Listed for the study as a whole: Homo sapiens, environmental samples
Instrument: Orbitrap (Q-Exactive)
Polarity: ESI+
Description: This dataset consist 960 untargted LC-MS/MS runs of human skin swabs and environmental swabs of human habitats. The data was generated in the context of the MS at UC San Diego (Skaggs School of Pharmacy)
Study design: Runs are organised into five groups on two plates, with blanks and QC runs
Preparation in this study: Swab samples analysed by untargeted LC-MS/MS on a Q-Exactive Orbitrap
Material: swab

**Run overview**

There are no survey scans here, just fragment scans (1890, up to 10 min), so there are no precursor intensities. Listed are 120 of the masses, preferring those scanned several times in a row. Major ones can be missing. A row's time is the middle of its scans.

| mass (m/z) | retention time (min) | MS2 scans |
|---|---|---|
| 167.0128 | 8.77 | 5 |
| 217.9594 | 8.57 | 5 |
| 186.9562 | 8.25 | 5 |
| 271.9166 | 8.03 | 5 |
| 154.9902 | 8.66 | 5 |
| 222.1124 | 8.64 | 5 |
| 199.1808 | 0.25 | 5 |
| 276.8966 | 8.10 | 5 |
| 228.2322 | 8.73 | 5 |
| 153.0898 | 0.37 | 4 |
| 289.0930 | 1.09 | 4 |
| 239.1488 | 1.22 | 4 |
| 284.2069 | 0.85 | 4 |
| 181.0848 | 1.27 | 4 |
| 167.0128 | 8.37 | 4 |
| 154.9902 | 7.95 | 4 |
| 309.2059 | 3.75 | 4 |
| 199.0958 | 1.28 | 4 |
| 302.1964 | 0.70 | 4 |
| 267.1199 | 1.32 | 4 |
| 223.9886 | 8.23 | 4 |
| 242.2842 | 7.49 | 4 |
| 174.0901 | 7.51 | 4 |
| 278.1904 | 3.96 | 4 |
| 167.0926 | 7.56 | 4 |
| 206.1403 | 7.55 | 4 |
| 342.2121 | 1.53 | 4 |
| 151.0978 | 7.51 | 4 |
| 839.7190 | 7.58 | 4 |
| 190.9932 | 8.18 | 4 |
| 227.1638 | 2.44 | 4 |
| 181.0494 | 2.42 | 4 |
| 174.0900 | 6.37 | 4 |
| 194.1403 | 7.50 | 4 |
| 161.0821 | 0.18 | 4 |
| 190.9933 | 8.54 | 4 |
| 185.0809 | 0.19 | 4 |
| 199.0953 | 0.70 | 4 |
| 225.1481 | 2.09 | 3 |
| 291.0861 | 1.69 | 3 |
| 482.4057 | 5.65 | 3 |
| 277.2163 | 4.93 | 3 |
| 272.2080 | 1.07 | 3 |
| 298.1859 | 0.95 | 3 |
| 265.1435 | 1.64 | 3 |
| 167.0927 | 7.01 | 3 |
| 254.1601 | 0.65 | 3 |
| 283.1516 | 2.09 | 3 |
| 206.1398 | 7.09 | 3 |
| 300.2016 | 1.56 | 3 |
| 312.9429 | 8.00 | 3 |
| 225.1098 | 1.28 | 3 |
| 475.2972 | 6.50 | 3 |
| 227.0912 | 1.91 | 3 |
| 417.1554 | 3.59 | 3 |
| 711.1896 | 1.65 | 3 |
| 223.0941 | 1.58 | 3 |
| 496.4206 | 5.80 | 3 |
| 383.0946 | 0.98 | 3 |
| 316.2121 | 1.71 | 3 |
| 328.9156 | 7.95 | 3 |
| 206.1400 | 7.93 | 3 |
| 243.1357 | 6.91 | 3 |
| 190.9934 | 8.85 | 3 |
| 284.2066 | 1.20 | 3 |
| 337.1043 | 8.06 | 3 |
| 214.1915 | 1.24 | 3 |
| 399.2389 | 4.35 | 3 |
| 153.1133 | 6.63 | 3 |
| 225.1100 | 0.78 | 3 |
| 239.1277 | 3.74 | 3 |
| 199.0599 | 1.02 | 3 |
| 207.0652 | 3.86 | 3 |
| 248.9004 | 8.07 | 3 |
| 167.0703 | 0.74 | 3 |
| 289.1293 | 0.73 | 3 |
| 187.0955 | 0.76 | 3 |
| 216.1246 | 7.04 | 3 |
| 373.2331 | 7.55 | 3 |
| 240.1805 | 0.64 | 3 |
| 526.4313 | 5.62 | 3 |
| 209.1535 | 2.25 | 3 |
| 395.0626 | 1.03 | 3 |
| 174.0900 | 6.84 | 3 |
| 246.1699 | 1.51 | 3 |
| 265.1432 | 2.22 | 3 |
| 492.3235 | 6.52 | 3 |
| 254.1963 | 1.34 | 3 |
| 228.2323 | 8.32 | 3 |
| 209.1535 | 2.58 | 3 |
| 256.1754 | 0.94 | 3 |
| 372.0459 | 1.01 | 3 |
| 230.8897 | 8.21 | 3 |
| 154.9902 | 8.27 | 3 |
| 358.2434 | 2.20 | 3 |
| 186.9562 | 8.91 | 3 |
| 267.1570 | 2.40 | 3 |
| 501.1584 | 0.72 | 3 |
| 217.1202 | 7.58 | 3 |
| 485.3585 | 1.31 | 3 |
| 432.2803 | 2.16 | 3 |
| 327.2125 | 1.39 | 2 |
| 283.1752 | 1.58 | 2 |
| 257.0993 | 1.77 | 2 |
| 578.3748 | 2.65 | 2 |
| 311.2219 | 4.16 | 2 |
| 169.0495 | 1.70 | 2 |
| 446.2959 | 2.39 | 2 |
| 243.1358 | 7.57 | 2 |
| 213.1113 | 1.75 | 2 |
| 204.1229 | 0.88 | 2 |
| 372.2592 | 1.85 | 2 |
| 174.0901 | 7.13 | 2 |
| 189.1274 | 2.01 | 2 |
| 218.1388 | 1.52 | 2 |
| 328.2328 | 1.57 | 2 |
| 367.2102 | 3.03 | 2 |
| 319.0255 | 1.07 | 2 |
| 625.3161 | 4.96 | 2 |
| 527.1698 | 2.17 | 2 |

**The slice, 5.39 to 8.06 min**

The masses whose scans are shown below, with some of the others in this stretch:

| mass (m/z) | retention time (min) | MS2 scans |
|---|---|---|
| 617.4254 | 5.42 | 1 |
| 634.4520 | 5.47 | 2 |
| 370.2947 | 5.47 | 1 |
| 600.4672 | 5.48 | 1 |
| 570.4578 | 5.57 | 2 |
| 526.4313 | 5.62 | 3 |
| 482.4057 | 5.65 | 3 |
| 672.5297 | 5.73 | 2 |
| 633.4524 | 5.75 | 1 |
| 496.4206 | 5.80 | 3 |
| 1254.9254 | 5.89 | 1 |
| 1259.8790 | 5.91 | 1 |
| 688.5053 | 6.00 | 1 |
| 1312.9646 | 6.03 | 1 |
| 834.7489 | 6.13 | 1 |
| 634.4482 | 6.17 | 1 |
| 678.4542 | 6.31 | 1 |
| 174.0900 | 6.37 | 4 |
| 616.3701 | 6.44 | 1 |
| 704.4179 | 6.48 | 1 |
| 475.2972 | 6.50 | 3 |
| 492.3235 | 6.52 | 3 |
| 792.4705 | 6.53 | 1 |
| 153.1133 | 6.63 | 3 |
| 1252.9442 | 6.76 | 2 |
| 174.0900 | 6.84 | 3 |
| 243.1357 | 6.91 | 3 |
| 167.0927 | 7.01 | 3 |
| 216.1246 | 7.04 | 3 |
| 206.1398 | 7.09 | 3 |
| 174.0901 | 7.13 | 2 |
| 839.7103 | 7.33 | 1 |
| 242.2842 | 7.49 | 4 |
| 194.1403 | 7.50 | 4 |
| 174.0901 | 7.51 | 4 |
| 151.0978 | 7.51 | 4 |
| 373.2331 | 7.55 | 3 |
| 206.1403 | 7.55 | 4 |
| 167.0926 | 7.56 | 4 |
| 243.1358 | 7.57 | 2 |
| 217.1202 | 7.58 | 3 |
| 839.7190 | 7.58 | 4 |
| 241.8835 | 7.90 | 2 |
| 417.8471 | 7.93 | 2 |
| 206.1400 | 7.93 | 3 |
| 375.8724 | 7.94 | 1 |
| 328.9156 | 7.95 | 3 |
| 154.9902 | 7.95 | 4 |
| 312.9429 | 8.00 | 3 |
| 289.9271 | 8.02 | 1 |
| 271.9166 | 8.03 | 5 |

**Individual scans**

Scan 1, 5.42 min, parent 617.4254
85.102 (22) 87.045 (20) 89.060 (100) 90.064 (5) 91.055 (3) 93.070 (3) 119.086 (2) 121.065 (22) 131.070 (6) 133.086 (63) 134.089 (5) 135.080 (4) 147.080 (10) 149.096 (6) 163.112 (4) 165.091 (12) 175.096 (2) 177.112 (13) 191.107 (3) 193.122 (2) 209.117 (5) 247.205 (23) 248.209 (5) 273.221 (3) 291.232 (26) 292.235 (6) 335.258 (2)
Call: Nonoxynol-9, CCCCCCCCCc1ccc(OCCOCCOCCOCCOCCOCCOCCOCCOCCO)cc1 or a close isomer (C33H60O10, [M+H]+). Estimated probability 0.91.
Possible structures for C33H60O10 [M+H]+ (probability): 0.38 Nonoxynol-9, CCCCCCCCCc1ccc(OCCOCCOCCOCCOCCOCCOCCOCCOCCO)cc1; 0.13 CCC(C)CC(C)(CC)c1ccc(OCCOCCOCCOCCOCCOCCOCCOCCOCCO)cc1; 0.09 CCC(C)CCC(CC)c1ccc(OCCOCCOCCOCCOCCOCCOCCOCCOCCO)cc1; 0.06 CCCCCCC(C)(C)c1ccc(OCCOCCOCCOCCOCCOCCOCCOCCOCCO)cc1; 0.34 not listed
Assigned peaks: m/z 85.102 C6H13+; m/z 87.045 C4H7O2+; m/z 89.060 C4H9O2+; m/z 121.065 C8H9O+; m/z 131.070 C6H11O3+; m/z 147.080 C10H11O+; m/z 149.096 C10H13O+; m/z 165.091 C10H13O2+; m/z 177.112 C8H17O4+; m/z 209.117 C12H17O3+; m/z 247.205 C17H27O+; m/z 291.232 C19H31O2+

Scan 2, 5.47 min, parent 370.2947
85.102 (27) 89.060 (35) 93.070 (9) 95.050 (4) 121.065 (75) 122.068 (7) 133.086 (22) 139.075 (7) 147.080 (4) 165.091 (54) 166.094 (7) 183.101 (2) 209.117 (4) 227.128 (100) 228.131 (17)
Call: Likely formula C21H36O4 ([M+NH4]+, ion C21H40NO4+). Estimated probability 0.98.
Possible structures for C21H36O4 [M+NH4]+ (probability): 0.29 CCCCCCC(C)(C)c1ccc(OCCOCCOCCO)cc1; 0.71 not listed
Assigned peaks: m/z 85.102 C6H13+; m/z 93.070 C7H9+; m/z 121.065 C8H9O+; m/z 139.075 C8H11O2+; m/z 165.091 C10H13O2+; m/z 227.128 C12H19O4+ loss of C9H21N

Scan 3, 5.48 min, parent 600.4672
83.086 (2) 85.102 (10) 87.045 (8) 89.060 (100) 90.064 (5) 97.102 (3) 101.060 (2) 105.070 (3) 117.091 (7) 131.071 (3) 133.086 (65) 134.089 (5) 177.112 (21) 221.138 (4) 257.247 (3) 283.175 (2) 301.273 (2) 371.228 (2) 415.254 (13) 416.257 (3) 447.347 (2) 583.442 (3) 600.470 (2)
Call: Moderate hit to Polidocanol, CCCCCCCCCCCCOCCOCCOCCOCCOCCOCCOCCOCCOCCO; C30H62O10 as [M+NH4]+. The formula is firmer than the structure. Branching and double-bond position are not determined by this spectrum.
Assigned peaks: m/z 83.086 C6H11+; m/z 85.102 C6H13+; m/z 87.045 C4H7O2+; m/z 89.060 C4H9O2+; m/z 97.102 C7H13+; m/z 117.091 C6H13O2+; m/z 131.071 C6H11O3+; m/z 177.112 C8H17O4+; m/z 221.138 C10H21O5+; m/z 257.247 C16H33O2+; m/z 283.175 C12H27O7+; m/z 301.273 C18H37O3+; m/z 371.228 C16H35O9+; m/z 415.254 C18H39O10+ loss of C12H27N; m/z 583.442 C30H63O10+ loss of NH3; m/z 600.470 precursor

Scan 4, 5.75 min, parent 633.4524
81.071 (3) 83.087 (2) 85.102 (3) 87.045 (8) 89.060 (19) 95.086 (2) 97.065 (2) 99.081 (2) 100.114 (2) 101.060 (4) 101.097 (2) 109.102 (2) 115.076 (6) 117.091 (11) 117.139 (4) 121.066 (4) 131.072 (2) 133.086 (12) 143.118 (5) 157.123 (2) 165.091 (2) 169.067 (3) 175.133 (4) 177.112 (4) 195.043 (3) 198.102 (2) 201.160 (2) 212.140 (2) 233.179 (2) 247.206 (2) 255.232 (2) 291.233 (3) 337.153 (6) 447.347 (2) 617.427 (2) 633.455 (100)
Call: Likely formula C32H66O10 ([M+Na]+, ion C32H66NaO10+). Estimated probability 0.85. Likely class: Organooxygen compounds. Another ion of the same compound would help confirm this.
Assigned peaks: m/z 81.071 C6H9+; m/z 85.102 C6H13+; m/z 87.045 C4H7O2+; m/z 89.060 C4H9O2+; m/z 95.086 C7H11+; m/z 97.065 C6H9O+; m/z 99.081 C6H11O+; m/z 101.060 C5H9O2+; m/z 101.097 C6H13O+; m/z 109.102 C8H13+; m/z 115.076 C6H11O2+; m/z 117.091 C6H13O2+; m/z 157.123 C9H17O2+; m/z 165.091 C10H13O2+; m/z 175.133 C9H19O3+; m/z 177.112 C8H17O4+; m/z 247.206 C17H27O+; m/z 255.232 C16H31O2+; m/z 291.233 C19H31O2+; m/z 617.427 C31H62NaO10+ loss of CH4; m/z 633.455 precursor

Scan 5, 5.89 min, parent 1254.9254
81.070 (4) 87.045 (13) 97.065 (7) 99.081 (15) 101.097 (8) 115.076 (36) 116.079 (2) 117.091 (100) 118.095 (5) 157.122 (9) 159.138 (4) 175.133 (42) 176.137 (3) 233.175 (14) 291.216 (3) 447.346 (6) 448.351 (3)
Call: Likely CC(O)COC(C)COC(C)COC(C)COC(C)COC(C)COC(C)COC(C)COC(C)COC(C)COC(C)COC(C)COC(C)COC(C)COC(C)COC(C)COC(C)COC(C)COC(C)COC(C)COC(C)CO (C63H128O22, [M+NH4]+). Estimated probability 0.76.
Possible structures for C63H128O22 [M+NH4]+ (probability): 0.76 CC(O)COC(C)COC(C)COC(C)COC(C)COC(C)COC(C)COC(C)COC(C)COC(C)COC(C)COC(C)COC(C)COC(C)COC(C)COC(C)COC(C)COC(C)COC(C)COC(C)COC(C)CO; 0.24 not listed
Assigned peaks: m/z 81.070 C6H9+; m/z 87.045 C4H7O2+; m/z 97.065 C6H9O+; m/z 99.081 C6H11O+; m/z 101.097 C6H13O+; m/z 115.076 C6H11O2+; m/z 117.091 C6H13O2+; m/z 157.122 C9H17O2+; m/z 159.138 C9H19O2+; m/z 175.133 C9H19O3+; m/z 233.175 C12H25O4+; m/z 447.346 C28H47O4+

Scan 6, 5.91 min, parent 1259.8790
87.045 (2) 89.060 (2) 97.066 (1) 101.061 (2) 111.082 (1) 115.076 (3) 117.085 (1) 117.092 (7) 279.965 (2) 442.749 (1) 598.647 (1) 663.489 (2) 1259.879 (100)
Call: Appears at about the same time as scan 5, and together they fit one molecule, C63H128O22, as [M+NH4]+ there and [M+Na]+ here. Likely CC(O)COC(C)COC(C)COC(C)COC(C)COC(C)COC(C)COC(C)COC(C)COC(C)COC(C)COC(C)COC(C)COC(C)COC(C)COC(C)COC(C)COC(C)COC(C)COC(C)COC(C)CO (C63H128O22, [M+Na]+). Another ion of the same compound would help confirm this. Estimated probability 0.72.
Assigned peaks: m/z 87.045 C4H7O2+; m/z 89.060 C4H9O2+ from *COC(C)CO; m/z 97.066 C6H9O+; m/z 101.061 C5H9O2+; m/z 115.076 C6H11O2+; m/z 117.092 C6H13O2+; m/z 1259.879 precursor

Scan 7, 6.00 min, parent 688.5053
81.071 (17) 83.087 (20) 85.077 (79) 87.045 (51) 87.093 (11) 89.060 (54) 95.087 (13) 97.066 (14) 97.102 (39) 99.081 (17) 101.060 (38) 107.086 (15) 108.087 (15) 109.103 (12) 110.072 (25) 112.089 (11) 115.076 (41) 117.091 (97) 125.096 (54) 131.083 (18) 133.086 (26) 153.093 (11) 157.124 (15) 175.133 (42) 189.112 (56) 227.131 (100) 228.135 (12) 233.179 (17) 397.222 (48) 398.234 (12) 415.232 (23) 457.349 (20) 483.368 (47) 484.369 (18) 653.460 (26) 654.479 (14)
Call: Low-mass fragments fit 125.096 C8H13O+, 117.091 C6H13O2+, 115.076 C6H11O2+, 110.072 C5H8N3+, 107.086 C8H11+, 101.060 C5H9O2+, 99.081 C6H11O+, 97.102 C7H13+, 89.060 C4H9O2+, 87.045 C4H7O2+, 85.077 C4H9N2+, 81.071 C6H9+. Commonly read as 110.072 (histidine immonium), 89.060 (polyethylene glycol unit), though other structures fit.

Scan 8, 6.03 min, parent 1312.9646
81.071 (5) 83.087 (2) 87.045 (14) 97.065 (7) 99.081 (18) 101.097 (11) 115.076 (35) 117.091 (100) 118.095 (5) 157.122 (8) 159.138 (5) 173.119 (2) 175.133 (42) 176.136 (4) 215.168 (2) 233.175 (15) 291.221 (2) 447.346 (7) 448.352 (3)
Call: Tentatively CC(O)COC(C)COC(C)COC(C)COC(C)COC(C)COC(C)COC(C)COC(C)COC(C)COC(C)COC(C)COC(C)COC(C)COC(C)COC(C)COC(C)COC(C)COC(C)COC(C)COC(C)COC(C)CO (C66H134O23, [M+NH4]+). Estimated probability 0.64.
Possible structures for C66H134O23 [M+NH4]+ (probability): 0.64 CC(O)COC(C)COC(C)COC(C)COC(C)COC(C)COC(C)COC(C)COC(C)COC(C)COC(C)COC(C)COC(C)COC(C)COC(C)COC(C)COC(C)COC(C)COC(C)COC(C)COC(C)COC(C)CO; 0.36 not listed
Assigned peaks: m/z 81.071 C6H9+; m/z 87.045 C4H7O2+; m/z 97.065 C6H9O+; m/z 99.081 C6H11O+; m/z 101.097 C6H13O+; m/z 115.076 C6H11O2+; m/z 117.091 C6H13O2+; m/z 157.122 C9H17O2+; m/z 159.138 C9H19O2+; m/z 175.133 C9H19O3+; m/z 233.175 C12H25O4+; m/z 447.346 C28H47O4+

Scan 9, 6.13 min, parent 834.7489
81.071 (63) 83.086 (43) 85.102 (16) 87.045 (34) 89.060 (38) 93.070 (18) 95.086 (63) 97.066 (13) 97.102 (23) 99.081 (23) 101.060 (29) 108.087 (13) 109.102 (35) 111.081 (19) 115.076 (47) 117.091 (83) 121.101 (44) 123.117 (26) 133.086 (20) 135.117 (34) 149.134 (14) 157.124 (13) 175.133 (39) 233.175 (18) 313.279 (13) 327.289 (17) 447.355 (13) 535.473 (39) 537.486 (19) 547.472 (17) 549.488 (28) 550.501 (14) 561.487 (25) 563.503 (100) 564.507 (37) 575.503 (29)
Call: Tentative composition C52H100NO6+.
Assigned peaks: m/z 81.071 C6H9+; m/z 83.086 C6H11+; m/z 85.102 C6H13+; m/z 87.045 C4H7O2+; m/z 93.070 C7H9+; m/z 95.086 C7H11+; m/z 97.102 C7H13+; m/z 99.081 C6H11O+; m/z 101.060 C5H9O2+; m/z 109.102 C8H13+; m/z 111.081 C7H11O+; m/z 115.076 C6H11O2+; m/z 117.091 C6H13O2+; m/z 121.101 C9H13+; m/z 123.117 C9H15+; m/z 135.117 C10H15+; m/z 175.133 C9H19O3+; m/z 233.175 C12H25O4+; m/z 327.289 C20H39O3+; m/z 535.473 C34H63O4+; m/z 547.472 C35H63O4+; m/z 549.488 C35H65O4+; m/z 561.487 C36H65O4+; m/z 563.503 C36H67O4+; m/z 575.503 C37H67O4+

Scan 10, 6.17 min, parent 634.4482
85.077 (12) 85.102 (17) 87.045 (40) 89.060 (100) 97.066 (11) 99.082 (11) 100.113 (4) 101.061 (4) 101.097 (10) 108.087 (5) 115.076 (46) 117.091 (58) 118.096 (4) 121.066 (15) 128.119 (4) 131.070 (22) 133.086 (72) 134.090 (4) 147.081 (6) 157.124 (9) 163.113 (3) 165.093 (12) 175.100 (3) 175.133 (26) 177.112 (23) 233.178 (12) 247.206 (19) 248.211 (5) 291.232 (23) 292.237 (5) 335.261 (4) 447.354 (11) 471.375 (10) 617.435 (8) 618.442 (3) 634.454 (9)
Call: Tentative composition C31H65NNaO10+. Another ion of the same compound would help confirm this. Estimated probability 0.51.
Assigned peaks: m/z 85.102 C6H13+; m/z 87.045 C4H7O2+; m/z 89.060 C4H9O2+; m/z 101.061 C5H9O2+; m/z 115.076 C6H11O2+; m/z 117.091 C6H13O2+; m/z 131.070 C6H11O3+; m/z 147.081 C10H11O+; m/z 157.124 C9H17O2+; m/z 175.133 C9H19O3+; m/z 177.112 C8H17O4+; m/z 233.178 C15H23NO+•; m/z 247.206 C17H27O+; m/z 291.232 C19H31O2+; m/z 634.454 precursor

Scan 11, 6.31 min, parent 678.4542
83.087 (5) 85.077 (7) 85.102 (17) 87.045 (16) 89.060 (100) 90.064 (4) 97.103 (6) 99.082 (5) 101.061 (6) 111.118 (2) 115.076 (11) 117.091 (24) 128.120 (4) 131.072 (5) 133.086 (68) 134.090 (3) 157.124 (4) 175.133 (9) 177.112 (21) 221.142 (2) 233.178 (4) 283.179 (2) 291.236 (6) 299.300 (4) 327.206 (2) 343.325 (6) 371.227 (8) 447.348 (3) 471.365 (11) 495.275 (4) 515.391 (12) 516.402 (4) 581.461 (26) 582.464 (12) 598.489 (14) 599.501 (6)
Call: Precursor loses HPO3 to 598.489. Low-mass fragments fit 117.091 C6H13O2+, 115.076 C6H11O2+, 89.060 C4H9O2+, 87.045 C4H7O2+, 85.102 C6H13+. Commonly read as 89.060 (polyethylene glycol unit), though other structures fit.

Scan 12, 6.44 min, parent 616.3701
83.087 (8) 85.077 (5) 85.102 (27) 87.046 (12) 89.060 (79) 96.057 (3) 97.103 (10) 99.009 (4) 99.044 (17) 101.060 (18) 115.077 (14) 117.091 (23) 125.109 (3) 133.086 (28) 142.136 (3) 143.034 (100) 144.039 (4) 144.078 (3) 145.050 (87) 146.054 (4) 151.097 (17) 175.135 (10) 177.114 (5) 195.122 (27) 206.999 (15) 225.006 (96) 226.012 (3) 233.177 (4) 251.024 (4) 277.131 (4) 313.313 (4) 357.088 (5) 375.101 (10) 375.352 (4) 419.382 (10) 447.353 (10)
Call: Likely formula C28H54O11S ([M+NH4]+, ion C28H58NO11S+). Estimated probability 0.80.
Assigned peaks: m/z 83.087 C6H11+; m/z 85.102 C6H13+; m/z 89.060 C4H9O2+; m/z 99.044 C5H7O2+; m/z 101.060 C5H9O2+; m/z 117.091 C6H13O2+; m/z 143.034 C6H7O4+; m/z 145.050 C6H9O4+; m/z 151.097 C6H15O4+; m/z 195.122 C8H19O5+; m/z 447.353 C25H51O4S+ loss of C3H7NO7

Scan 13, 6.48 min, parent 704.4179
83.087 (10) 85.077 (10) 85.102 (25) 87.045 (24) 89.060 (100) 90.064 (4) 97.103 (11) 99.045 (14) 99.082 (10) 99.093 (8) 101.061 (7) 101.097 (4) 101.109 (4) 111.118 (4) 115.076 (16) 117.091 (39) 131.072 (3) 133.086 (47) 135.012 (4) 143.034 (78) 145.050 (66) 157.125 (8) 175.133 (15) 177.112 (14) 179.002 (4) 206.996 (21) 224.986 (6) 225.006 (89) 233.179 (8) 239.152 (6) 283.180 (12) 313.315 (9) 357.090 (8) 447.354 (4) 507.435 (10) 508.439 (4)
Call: Low-mass fragments fit 117.091 C6H13O2+, 115.076 C6H11O2+, 99.045 C5H7O2+, 89.060 C4H9O2+, 87.045 C4H7O2+, 85.102 C6H13+. Commonly read as 89.060 (polyethylene glycol unit), though other structures fit.

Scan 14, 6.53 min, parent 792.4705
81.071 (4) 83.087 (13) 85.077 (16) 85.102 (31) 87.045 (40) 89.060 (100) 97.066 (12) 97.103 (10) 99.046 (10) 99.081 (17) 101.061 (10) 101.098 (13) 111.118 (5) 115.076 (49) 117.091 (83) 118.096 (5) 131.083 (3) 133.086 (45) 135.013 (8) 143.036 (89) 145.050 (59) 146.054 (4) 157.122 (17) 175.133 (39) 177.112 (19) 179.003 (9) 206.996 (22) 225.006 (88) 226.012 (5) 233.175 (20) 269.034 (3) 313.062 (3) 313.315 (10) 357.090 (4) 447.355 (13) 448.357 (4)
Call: Low-mass fragments fit 117.091 C6H13O2+, 115.076 C6H11O2+, 99.081 C6H11O+, 89.060 C4H9O2+, 85.102 C6H13+, 85.077 C4H9N2+. Commonly read as 89.060 (polyethylene glycol unit), though other structures fit.

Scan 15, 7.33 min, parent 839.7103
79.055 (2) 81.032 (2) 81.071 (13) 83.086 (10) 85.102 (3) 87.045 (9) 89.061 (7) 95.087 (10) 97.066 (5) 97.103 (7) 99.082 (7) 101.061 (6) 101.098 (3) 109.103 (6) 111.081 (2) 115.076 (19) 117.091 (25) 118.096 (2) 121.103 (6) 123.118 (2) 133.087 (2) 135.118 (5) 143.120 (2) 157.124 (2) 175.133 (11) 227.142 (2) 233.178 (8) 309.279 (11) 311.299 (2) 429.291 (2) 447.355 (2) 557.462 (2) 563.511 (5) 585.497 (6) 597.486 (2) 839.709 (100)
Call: Ion formula C52H96NaO6+; adduct and structure open. Another ion of the same compound would help confirm this.

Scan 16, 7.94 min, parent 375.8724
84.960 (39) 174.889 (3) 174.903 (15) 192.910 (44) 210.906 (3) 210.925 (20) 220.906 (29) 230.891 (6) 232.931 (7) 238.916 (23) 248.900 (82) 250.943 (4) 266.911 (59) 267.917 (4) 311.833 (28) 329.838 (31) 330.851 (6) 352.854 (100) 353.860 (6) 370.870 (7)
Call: Likely inorganic or metal-containing ion. Estimated probability 0.80.

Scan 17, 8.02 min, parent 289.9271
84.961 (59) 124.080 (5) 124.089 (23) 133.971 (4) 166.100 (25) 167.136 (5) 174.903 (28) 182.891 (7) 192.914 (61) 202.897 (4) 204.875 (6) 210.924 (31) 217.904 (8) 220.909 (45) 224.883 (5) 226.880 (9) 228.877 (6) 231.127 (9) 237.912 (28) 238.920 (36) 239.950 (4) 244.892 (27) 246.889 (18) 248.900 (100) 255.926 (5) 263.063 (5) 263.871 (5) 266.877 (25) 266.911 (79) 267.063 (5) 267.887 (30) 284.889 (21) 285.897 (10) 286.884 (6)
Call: Likely inorganic or metal-containing ion. Estimated probability 0.80.

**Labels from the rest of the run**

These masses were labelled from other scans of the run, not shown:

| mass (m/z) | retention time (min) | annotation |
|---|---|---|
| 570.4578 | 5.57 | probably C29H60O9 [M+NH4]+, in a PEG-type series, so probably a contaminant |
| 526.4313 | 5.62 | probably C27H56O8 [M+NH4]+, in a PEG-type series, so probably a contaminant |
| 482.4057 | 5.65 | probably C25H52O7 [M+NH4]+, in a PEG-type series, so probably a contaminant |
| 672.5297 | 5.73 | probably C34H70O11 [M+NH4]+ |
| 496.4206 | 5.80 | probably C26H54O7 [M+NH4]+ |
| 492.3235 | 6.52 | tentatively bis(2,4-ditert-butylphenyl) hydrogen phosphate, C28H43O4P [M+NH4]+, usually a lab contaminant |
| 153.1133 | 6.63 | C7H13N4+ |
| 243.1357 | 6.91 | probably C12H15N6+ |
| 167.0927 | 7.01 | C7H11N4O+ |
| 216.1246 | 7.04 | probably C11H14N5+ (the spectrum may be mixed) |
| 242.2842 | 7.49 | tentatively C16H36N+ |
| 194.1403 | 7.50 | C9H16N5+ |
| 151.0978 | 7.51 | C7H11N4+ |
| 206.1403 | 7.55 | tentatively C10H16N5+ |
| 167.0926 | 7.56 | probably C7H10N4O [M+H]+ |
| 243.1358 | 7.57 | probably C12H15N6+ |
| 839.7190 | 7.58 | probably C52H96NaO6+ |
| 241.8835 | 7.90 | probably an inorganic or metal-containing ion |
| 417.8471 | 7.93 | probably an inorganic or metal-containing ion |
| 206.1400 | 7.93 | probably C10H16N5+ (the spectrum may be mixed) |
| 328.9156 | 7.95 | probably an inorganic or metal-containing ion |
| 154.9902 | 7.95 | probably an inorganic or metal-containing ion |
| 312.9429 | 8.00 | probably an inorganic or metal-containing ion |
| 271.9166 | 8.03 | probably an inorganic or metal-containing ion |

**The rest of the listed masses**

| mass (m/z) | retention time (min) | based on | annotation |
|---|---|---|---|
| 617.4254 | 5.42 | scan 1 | Nonoxynol-9 or an isomer, C33H60O10 [M+H]+, usually a lab contaminant |
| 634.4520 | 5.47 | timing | probably [M+NH4]+ of the molecule that gives 617.4254 (Nonoxynol-9 or an isomer), usually a lab contaminant |
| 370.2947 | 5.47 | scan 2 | probably C21H36O4 [M+NH4]+, in a PEG-type series, so probably a contaminant |
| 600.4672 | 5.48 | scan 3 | tentatively Polidocanol or an isomer, C30H62O10 [M+NH4]+, usually a lab contaminant |
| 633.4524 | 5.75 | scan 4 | probably C32H66O10 [M+Na]+ |
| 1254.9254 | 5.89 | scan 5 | likely CC(O)COC(C)COC(C)COC(C)COC(C)COC(C)COC(C)COC(C)COC(C)COC(C)COC(C)COC(C)COC(C)COC(C)COC(C)COC(C)COC(C)COC(C)COC(C)COC(C)COC(C)CO, C63H128O22 [M+NH4]+, usually a lab contaminant |
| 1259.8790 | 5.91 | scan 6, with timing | probably [M+Na]+ of the molecule that gives 1254.9254 (C63H128O22), usually a lab contaminant |
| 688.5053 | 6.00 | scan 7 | unknown |
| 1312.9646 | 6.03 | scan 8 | tentatively CC(O)COC(C)COC(C)COC(C)COC(C)COC(C)COC(C)COC(C)COC(C)COC(C)COC(C)COC(C)COC(C)COC(C)COC(C)COC(C)COC(C)COC(C)COC(C)COC(C)COC(C)COC(C)CO, C66H134O23 [M+NH4]+, usually a lab contaminant |
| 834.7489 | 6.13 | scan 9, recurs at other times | tentatively C52H100NO6+ (perhaps background, or a peak's tail) |
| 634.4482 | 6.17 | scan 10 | tentatively C31H65NNaO10+ |
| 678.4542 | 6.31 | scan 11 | unknown |
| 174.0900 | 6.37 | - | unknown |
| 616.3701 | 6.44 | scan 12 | probably C28H54O11S [M+NH4]+ |
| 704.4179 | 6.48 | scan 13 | unknown |
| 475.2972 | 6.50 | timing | probably [M+H]+ of the molecule that gives 492.3235 (C28H43O4P), usually a lab contaminant |
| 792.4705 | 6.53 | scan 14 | unknown |
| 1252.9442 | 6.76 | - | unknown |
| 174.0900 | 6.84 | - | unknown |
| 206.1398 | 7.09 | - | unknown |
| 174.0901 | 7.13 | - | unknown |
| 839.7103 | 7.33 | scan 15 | probably C52H96NaO6+ |
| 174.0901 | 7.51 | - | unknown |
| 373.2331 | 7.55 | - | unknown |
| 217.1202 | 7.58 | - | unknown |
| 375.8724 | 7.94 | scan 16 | probably an inorganic or metal-containing ion |
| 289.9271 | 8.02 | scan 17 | probably an inorganic or metal-containing ion |

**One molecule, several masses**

- At 5.42 min, 2 masses probably come from one molecule, Nonoxynol-9 or an isomer (C33H60O10), usually a lab contaminant: 617.4254 [M+H]+ and 634.4520 [M+NH4]+.
- At 5.89 min, 2 masses probably come from one molecule, likely CC(O)COC(C)COC(C)COC(C)COC(C)COC(C)COC(C)COC(C)COC(C)COC(C)COC(C)COC(C)COC(C)COC(C)COC(C)COC(C)COC(C)COC(C)COC(C)COC(C)COC(C)CO (C63H128O22), usually a lab contaminant: 1254.9254 [M+NH4]+ and 1259.8790 [M+Na]+.
- At 6.52 min, 2 masses probably come from one molecule, tentatively bis(2,4-ditert-butylphenyl) hydrogen phosphate (C28H43O4P), usually a lab contaminant: 492.3235 [M+NH4]+ and 475.2972 [M+H]+.